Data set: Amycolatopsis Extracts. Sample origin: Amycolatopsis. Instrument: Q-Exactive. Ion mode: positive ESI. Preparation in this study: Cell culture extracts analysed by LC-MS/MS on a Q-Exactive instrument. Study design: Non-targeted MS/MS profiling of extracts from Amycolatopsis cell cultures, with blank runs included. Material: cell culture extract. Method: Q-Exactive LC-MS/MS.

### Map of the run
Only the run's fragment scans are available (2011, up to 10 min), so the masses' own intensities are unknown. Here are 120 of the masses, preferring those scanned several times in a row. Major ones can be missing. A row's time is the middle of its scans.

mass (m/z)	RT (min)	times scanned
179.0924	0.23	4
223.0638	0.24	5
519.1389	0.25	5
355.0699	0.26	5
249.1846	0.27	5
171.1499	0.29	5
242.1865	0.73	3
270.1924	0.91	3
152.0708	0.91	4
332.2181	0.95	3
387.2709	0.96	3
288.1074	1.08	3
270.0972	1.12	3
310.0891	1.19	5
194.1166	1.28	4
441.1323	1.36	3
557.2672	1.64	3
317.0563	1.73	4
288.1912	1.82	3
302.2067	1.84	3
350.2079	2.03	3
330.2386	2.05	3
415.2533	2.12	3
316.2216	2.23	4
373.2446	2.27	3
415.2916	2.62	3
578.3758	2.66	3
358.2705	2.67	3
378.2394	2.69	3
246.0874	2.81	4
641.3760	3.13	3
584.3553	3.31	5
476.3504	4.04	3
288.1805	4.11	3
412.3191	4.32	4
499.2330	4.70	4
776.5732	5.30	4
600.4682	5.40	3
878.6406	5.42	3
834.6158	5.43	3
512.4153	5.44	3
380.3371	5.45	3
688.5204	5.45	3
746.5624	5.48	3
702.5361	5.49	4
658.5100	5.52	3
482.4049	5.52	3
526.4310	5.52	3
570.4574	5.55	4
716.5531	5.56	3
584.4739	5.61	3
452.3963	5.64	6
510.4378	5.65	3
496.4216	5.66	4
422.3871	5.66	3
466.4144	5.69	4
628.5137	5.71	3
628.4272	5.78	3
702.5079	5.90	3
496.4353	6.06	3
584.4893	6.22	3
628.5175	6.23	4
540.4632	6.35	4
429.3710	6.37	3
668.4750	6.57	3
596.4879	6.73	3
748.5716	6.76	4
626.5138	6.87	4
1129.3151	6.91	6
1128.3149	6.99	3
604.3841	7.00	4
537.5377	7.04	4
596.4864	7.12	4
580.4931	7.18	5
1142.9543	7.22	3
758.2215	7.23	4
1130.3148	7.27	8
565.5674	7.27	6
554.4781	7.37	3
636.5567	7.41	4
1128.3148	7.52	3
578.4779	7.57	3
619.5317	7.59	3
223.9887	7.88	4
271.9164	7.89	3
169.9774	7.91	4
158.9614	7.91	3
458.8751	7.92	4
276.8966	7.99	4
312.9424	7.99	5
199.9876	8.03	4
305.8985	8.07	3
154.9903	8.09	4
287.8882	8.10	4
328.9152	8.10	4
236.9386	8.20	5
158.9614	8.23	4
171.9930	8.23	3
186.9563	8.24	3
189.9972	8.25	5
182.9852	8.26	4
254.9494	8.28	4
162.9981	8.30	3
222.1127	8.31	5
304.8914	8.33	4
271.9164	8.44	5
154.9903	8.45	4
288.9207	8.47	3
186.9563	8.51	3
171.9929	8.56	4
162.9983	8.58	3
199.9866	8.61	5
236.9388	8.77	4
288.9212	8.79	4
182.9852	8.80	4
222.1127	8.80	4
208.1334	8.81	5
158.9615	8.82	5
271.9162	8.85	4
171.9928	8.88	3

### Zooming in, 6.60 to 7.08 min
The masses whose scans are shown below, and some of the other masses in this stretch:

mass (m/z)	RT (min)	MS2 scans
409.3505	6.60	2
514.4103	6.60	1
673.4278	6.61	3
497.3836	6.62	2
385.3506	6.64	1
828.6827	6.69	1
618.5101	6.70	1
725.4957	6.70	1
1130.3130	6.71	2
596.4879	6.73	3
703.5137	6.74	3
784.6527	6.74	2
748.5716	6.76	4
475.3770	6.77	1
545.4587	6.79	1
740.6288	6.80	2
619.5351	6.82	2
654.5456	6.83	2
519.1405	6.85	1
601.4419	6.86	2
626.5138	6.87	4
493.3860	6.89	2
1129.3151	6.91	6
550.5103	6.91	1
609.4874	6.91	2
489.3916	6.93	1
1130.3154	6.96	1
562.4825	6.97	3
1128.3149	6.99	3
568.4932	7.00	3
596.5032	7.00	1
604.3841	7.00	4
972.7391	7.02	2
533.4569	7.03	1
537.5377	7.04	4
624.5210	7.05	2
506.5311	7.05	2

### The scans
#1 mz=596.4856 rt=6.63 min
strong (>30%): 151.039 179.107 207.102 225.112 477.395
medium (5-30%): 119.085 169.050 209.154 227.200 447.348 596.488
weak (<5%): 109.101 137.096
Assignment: Likely formula C35H62O6 ([M+NH4]+, ion C35H66NO6+).
Fragment ions:
  596.488 = C35H66NO6+ precursor
  477.395 = C30H53O4+ loss of C5H13NO2
  227.200 = C14H27O2+
  225.112 = C12H17O4+
  209.154 = C13H21O2+
  207.102 = C12H15O3+
  179.107 = C11H15O2+
  169.050 = C8H9O4+
  151.039 = C8H7O3+
  137.096 = C9H13O+
  119.085 = C9H11+
  109.101 = C8H13+

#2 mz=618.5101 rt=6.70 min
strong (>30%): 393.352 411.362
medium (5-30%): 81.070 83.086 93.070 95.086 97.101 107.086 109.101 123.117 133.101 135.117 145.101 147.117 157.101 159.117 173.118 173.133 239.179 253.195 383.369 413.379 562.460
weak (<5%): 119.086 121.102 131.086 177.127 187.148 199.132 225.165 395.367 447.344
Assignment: Ranked ion formulas (unconfirmed): C38H68NO5+ 0.84. If right, neutral C38H64O5, [M+NH4]+. Assuming C38H68NO5+: peaks explained: 413.379 C29H49O+, 411.362 C29H47O+, 395.367 C29H47+, 383.369 C28H47+, 253.195 C19H25+, 239.179 C18H23+, 225.165 C17H21+, 199.132 C11H19O3+, 187.148 C14H19+, 177.127 C12H17O+, 173.133 C13H17+, 173.118 C9H17O3+, 159.117 C12H15+, 157.101 C12H13+, 147.117 C11H15+, 145.101 C11H13+, 135.117 C10H15+, 133.101 C10H13+, 131.086 C10H11+, 123.117 C9H15+, 121.102 C9H13+, 119.086 C9H11+, 109.101 C8H13+, 107.086 C8H11+, 97.101 C7H13+, 95.086 C7H11+, 93.070 C7H9+, 83.086 C6H11+, 81.070 C6H9+.

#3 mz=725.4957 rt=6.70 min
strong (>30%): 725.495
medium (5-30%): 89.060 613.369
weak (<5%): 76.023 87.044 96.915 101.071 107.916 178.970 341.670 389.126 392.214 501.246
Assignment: [M+Na]+ of C42H70O8; a weak lead is tetrakis(2-ethylhexyl) benzene-1,2,3,4-tetracarboxylate, CCCCC(CC)COC(=O)c1ccc(C(=O)OCC(CC)CCCC)c(C(=O)OCC(CC)CCCC)c1C(=O)OCC(CC)CCCC or something close to it. Another ion of the same compound would help confirm this.
Fragment ions:
  725.495 = C42H70NaO8+ precursor
  613.369 = C34H54NaO8+ loss of C8H16
  501.246 = C26H38NaO8+
  87.044 = C4H7O2+

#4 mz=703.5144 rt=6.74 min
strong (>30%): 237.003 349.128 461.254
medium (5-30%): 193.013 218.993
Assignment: Elutes with scan 3, and the two masses fit one molecule, C42H70O8, as [M+Na]+ there and [M+H]+ here. [M+H]+ of C42H70O8; a weak lead is tetrakis(2-ethylhexyl) benzene-1,2,3,4-tetracarboxylate, CCCCC(CC)COC(=O)c1ccc(C(=O)OCC(CC)CCCC)c(C(=O)OCC(CC)CCCC)c1C(=O)OCC(CC)CCCC or something close to it.
Fragment ions:
  461.254 = C26H37O7+
  349.128 = C18H21O7+
  193.013 = C9H5O5+

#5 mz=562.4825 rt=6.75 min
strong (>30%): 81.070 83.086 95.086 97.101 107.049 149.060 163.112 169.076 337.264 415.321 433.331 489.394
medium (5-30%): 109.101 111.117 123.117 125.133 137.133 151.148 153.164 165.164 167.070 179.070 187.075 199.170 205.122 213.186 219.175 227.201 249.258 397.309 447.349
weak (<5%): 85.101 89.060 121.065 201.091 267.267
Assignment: Likely formula C35H60O4 ([M+NH4]+, ion C35H64NO4+).
Fragment ions:
  489.394 = C31H53O4+ loss of C4H11N
  447.349 = C28H47O4+ loss of C7H17N
  433.331 = C27H45O4+ loss of C8H19N
  267.267 = C18H35O+
  249.258 = C18H33+
  227.201 = C14H27O2+
  219.175 = C15H23O+
  213.186 = C13H25O2+
  205.122 = C13H17O2+
  201.091 = C13H13O2+
  199.170 = C12H23O2+
  187.075 = C12H11O2+
  179.070 = C10H11O3+
  167.070 = C9H11O3+
  165.164 = C12H21+
  163.112 = C11H15O+
  153.164 = C11H21+
  151.148 = C11H19+
  149.060 = C9H9O2+
  137.133 = C10H17+
  125.133 = C9H17+
  123.117 = C9H15+
  121.065 = C8H9O+
  111.117 = C8H15+
  109.101 = C8H13+
  107.049 = C7H7O+
  97.101 = C7H13+
  95.086 = C7H11+
  85.101 = C6H13+
  83.086 = C6H11+
  81.070 = C6H9+

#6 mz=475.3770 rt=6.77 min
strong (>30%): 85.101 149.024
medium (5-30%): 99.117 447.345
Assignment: Ion formula C30H51O4+; adduct and structure open.
Fragment ions:
  447.345 = C28H47O4+ loss of C2H4
  149.024 = C8H5O3+
  99.117 = C7H15+
  85.101 = C6H13+

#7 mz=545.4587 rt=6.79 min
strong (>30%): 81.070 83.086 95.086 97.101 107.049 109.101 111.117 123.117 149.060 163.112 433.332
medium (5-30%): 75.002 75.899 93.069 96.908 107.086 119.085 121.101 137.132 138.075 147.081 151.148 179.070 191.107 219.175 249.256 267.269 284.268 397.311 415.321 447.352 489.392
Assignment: Ion formula C35H61O4+; adduct and structure open.
Fragment ions:
  489.392 = C31H53O4+ loss of C4H8
  433.332 = C27H45O4+ loss of C8H16
  415.321 = C27H43O3+ loss of C8H18O
  267.269 = C18H35O+
  219.175 = C15H23O+
  191.107 = C12H15O2+
  179.070 = C10H11O3+
  163.112 = C11H15O+
  151.148 = C11H19+
  149.060 = C9H9O2+
  147.081 = C10H11O+
  137.132 = C10H17+
  123.117 = C9H15+
  121.101 = C9H13+
  119.085 = C9H11+
  111.117 = C8H15+
  109.101 = C8H13+
  107.086 = C8H11+
  107.049 = C7H7O+
  97.101 = C7H13+
  95.086 = C7H11+
  93.069 = C7H9+
  83.086 = C6H11+
  81.070 = C6H9+

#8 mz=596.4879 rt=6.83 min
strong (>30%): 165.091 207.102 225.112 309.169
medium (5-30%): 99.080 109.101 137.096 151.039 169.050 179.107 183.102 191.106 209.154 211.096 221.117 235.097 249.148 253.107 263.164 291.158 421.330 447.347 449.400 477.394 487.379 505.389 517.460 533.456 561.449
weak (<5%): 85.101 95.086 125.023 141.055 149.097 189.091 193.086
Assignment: Likely formula C35H62O6 ([M+NH4]+, ion C35H66NO6+).
Fragment ions:
  561.449 = C35H61O5+ loss of H2O + NH3
  533.456 = C34H61O4+ loss of CH5NO2
  517.460 = C34H61O3+ loss of CH5NO3
  477.394 = C30H53O4+ loss of C5H13NO2
  449.400 = C29H53O3+ loss of C6H13NO3
  421.330 = C26H45O4+ loss of C9H21NO2
  309.169 = C17H25O5+
  291.158 = C17H23O4+
  263.164 = C16H23O3+
  253.107 = C13H17O5+
  249.148 = C15H21O3+
  235.097 = C13H15O4+
  225.112 = C12H17O4+
  221.117 = C13H17O3+
  211.096 = C11H15O4+
  209.154 = C13H21O2+
  207.102 = C12H15O3+
  193.086 = C11H13O3+
  191.106 = C12H15O2+
  189.091 = C12H13O2+
  183.102 = C10H15O3+
  179.107 = C11H15O2+
  169.050 = C8H9O4+
  165.091 = C10H13O2+
  151.039 = C8H7O3+
  149.097 = C10H13O+
  141.055 = C7H9O3+
  137.096 = C9H13O+
  125.023 = C6H5O3+
  109.101 = C8H13+
  99.080 = C6H11O+
  95.086 = C7H11+
  85.101 = C6H13+

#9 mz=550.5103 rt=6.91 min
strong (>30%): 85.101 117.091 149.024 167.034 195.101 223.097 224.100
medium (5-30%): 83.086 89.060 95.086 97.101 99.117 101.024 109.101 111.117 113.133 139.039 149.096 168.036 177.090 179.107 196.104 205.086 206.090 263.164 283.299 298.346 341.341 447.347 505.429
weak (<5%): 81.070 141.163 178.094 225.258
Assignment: By mass alone: 149.096 C10H13O+, 117.091 C6H13O2+, 113.133 C8H17+, 111.117 C8H15+, 109.101 C8H13+, 101.024 C4H5O3+, 99.117 C7H15+, 97.101 C7H13+, 95.086 C7H11+, 89.060 C4H9O2+, 85.101 C6H13+, 83.086 C6H11+.

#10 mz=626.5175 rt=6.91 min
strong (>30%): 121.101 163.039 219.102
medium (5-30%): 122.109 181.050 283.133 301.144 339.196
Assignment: Ion formula probably C40H68NO4+.
Fragment ions:
  339.196 = C22H27O3+
  301.144 = C18H21O4+
  283.133 = C18H19O3+
  219.102 = C13H15O3+
  181.050 = C9H9O4+
  163.039 = C9H7O3+
  121.101 = C9H13+

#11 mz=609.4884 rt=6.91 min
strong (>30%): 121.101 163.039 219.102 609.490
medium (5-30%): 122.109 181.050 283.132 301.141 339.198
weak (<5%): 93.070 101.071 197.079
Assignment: Ion formula probably C40H65O4+.
Fragment ions:
  609.490 = C40H65O4+ precursor
  283.132 = C18H19O3+
  219.102 = C13H15O3+
  181.050 = C9H9O4+
  163.039 = C9H7O3+
  121.101 = C9H13+
  93.070 = C7H9+

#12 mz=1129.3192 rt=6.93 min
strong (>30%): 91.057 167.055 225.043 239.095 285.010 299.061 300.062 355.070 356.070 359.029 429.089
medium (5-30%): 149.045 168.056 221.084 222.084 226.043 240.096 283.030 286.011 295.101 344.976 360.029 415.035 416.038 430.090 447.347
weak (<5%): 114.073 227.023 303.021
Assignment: Reads as siloxane background ion.

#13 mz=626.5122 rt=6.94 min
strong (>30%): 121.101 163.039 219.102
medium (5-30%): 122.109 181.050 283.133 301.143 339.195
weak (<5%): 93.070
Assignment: Ion formula probably C40H68NO4+.
Fragment ions:
  339.195 = C22H27O3+
  301.143 = C18H21O4+
  283.133 = C18H19O3+
  219.102 = C13H15O3+
  181.050 = C9H9O4+
  163.039 = C9H7O3+
  121.101 = C9H13+
  93.070 = C7H9+

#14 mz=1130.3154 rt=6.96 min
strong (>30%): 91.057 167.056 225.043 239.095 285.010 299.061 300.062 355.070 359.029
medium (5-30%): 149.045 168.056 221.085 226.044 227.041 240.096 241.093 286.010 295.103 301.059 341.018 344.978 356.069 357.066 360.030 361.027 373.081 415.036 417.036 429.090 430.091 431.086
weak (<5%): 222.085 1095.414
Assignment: Reads as siloxane background ion.

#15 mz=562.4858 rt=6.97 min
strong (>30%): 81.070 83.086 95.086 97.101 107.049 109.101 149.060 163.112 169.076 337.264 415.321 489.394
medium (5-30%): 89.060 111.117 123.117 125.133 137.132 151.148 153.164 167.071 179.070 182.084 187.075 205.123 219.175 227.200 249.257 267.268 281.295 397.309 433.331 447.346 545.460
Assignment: Likely formula C35H60O4 ([M+NH4]+, ion C35H64NO4+).
Fragment ions:
  545.460 = C35H61O4+ loss of NH3
  489.394 = C31H53O4+ loss of C4H11N
  447.346 = C28H47O4+ loss of C7H17N
  433.331 = C27H45O4+ loss of C8H19N
  267.268 = C18H35O+
  249.257 = C18H33+
  227.200 = C14H27O2+
  219.175 = C15H23O+
  205.123 = C13H17O2+
  187.075 = C12H11O2+
  179.070 = C10H11O3+
  167.071 = C9H11O3+
  163.112 = C11H15O+
  153.164 = C11H21+
  151.148 = C11H19+
  149.060 = C9H9O2+
  137.132 = C10H17+
  125.133 = C9H17+
  123.117 = C9H15+
  111.117 = C8H15+
  109.101 = C8H13+
  107.049 = C7H7O+
  97.101 = C7H13+
  95.086 = C7H11+
  83.086 = C6H11+
  81.070 = C6H9+

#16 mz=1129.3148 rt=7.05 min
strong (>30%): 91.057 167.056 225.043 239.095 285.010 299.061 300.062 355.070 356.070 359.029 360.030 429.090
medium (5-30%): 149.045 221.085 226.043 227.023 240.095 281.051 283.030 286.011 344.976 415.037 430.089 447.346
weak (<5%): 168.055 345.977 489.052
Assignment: Reads as siloxane background ion.

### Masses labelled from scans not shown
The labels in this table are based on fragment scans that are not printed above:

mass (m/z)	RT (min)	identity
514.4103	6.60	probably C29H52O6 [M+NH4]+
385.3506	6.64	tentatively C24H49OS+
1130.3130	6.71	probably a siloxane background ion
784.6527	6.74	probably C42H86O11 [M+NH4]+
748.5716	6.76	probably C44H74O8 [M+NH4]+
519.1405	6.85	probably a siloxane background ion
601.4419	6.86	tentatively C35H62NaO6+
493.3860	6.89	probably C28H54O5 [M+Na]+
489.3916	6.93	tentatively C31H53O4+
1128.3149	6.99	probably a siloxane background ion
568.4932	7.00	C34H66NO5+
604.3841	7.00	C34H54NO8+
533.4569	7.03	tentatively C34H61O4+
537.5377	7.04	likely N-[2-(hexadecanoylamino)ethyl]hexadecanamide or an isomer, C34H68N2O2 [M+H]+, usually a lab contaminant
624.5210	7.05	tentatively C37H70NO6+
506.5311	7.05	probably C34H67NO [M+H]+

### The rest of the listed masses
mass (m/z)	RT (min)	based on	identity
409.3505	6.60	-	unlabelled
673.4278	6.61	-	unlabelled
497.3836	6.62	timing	probably [M+H]+ of the molecule that gives 514.4103 (C29H52O6)
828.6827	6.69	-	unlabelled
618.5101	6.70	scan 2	unlabelled
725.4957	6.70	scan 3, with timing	probably [M+Na]+ of the molecule that gives 703.5137 (C42H70O8)
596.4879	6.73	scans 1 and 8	probably C35H62O6 [M+NH4]+
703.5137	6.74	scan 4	tentatively tetrakis(2-ethylhexyl) benzene-1,2,3,4-tetracarboxylate or an isomer, C42H70O8 [M+H]+
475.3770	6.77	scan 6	C30H51O4+
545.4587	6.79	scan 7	C35H61O4+
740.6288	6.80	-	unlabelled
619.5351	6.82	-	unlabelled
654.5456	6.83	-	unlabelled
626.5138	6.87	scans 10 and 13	tentatively C40H68NO4+
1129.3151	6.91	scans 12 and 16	probably a siloxane background ion
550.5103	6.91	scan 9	unlabelled
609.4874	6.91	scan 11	tentatively C40H65O4+
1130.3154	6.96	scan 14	probably a siloxane background ion
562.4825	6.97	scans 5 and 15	probably C35H60O4 [M+NH4]+
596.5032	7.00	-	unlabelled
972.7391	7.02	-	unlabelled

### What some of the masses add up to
- At 6.60 min, 2 masses probably come from one molecule, C29H52O6: 514.4103 [M+NH4]+ and 497.3836 [M+H]+.
- At 6.74 min, 2 masses probably come from one molecule, tentatively tetrakis(2-ethylhexyl) benzene-1,2,3,4-tetracarboxylate or an isomer (C42H70O8): 703.5137 [M+H]+ and 725.4957 [M+Na]+.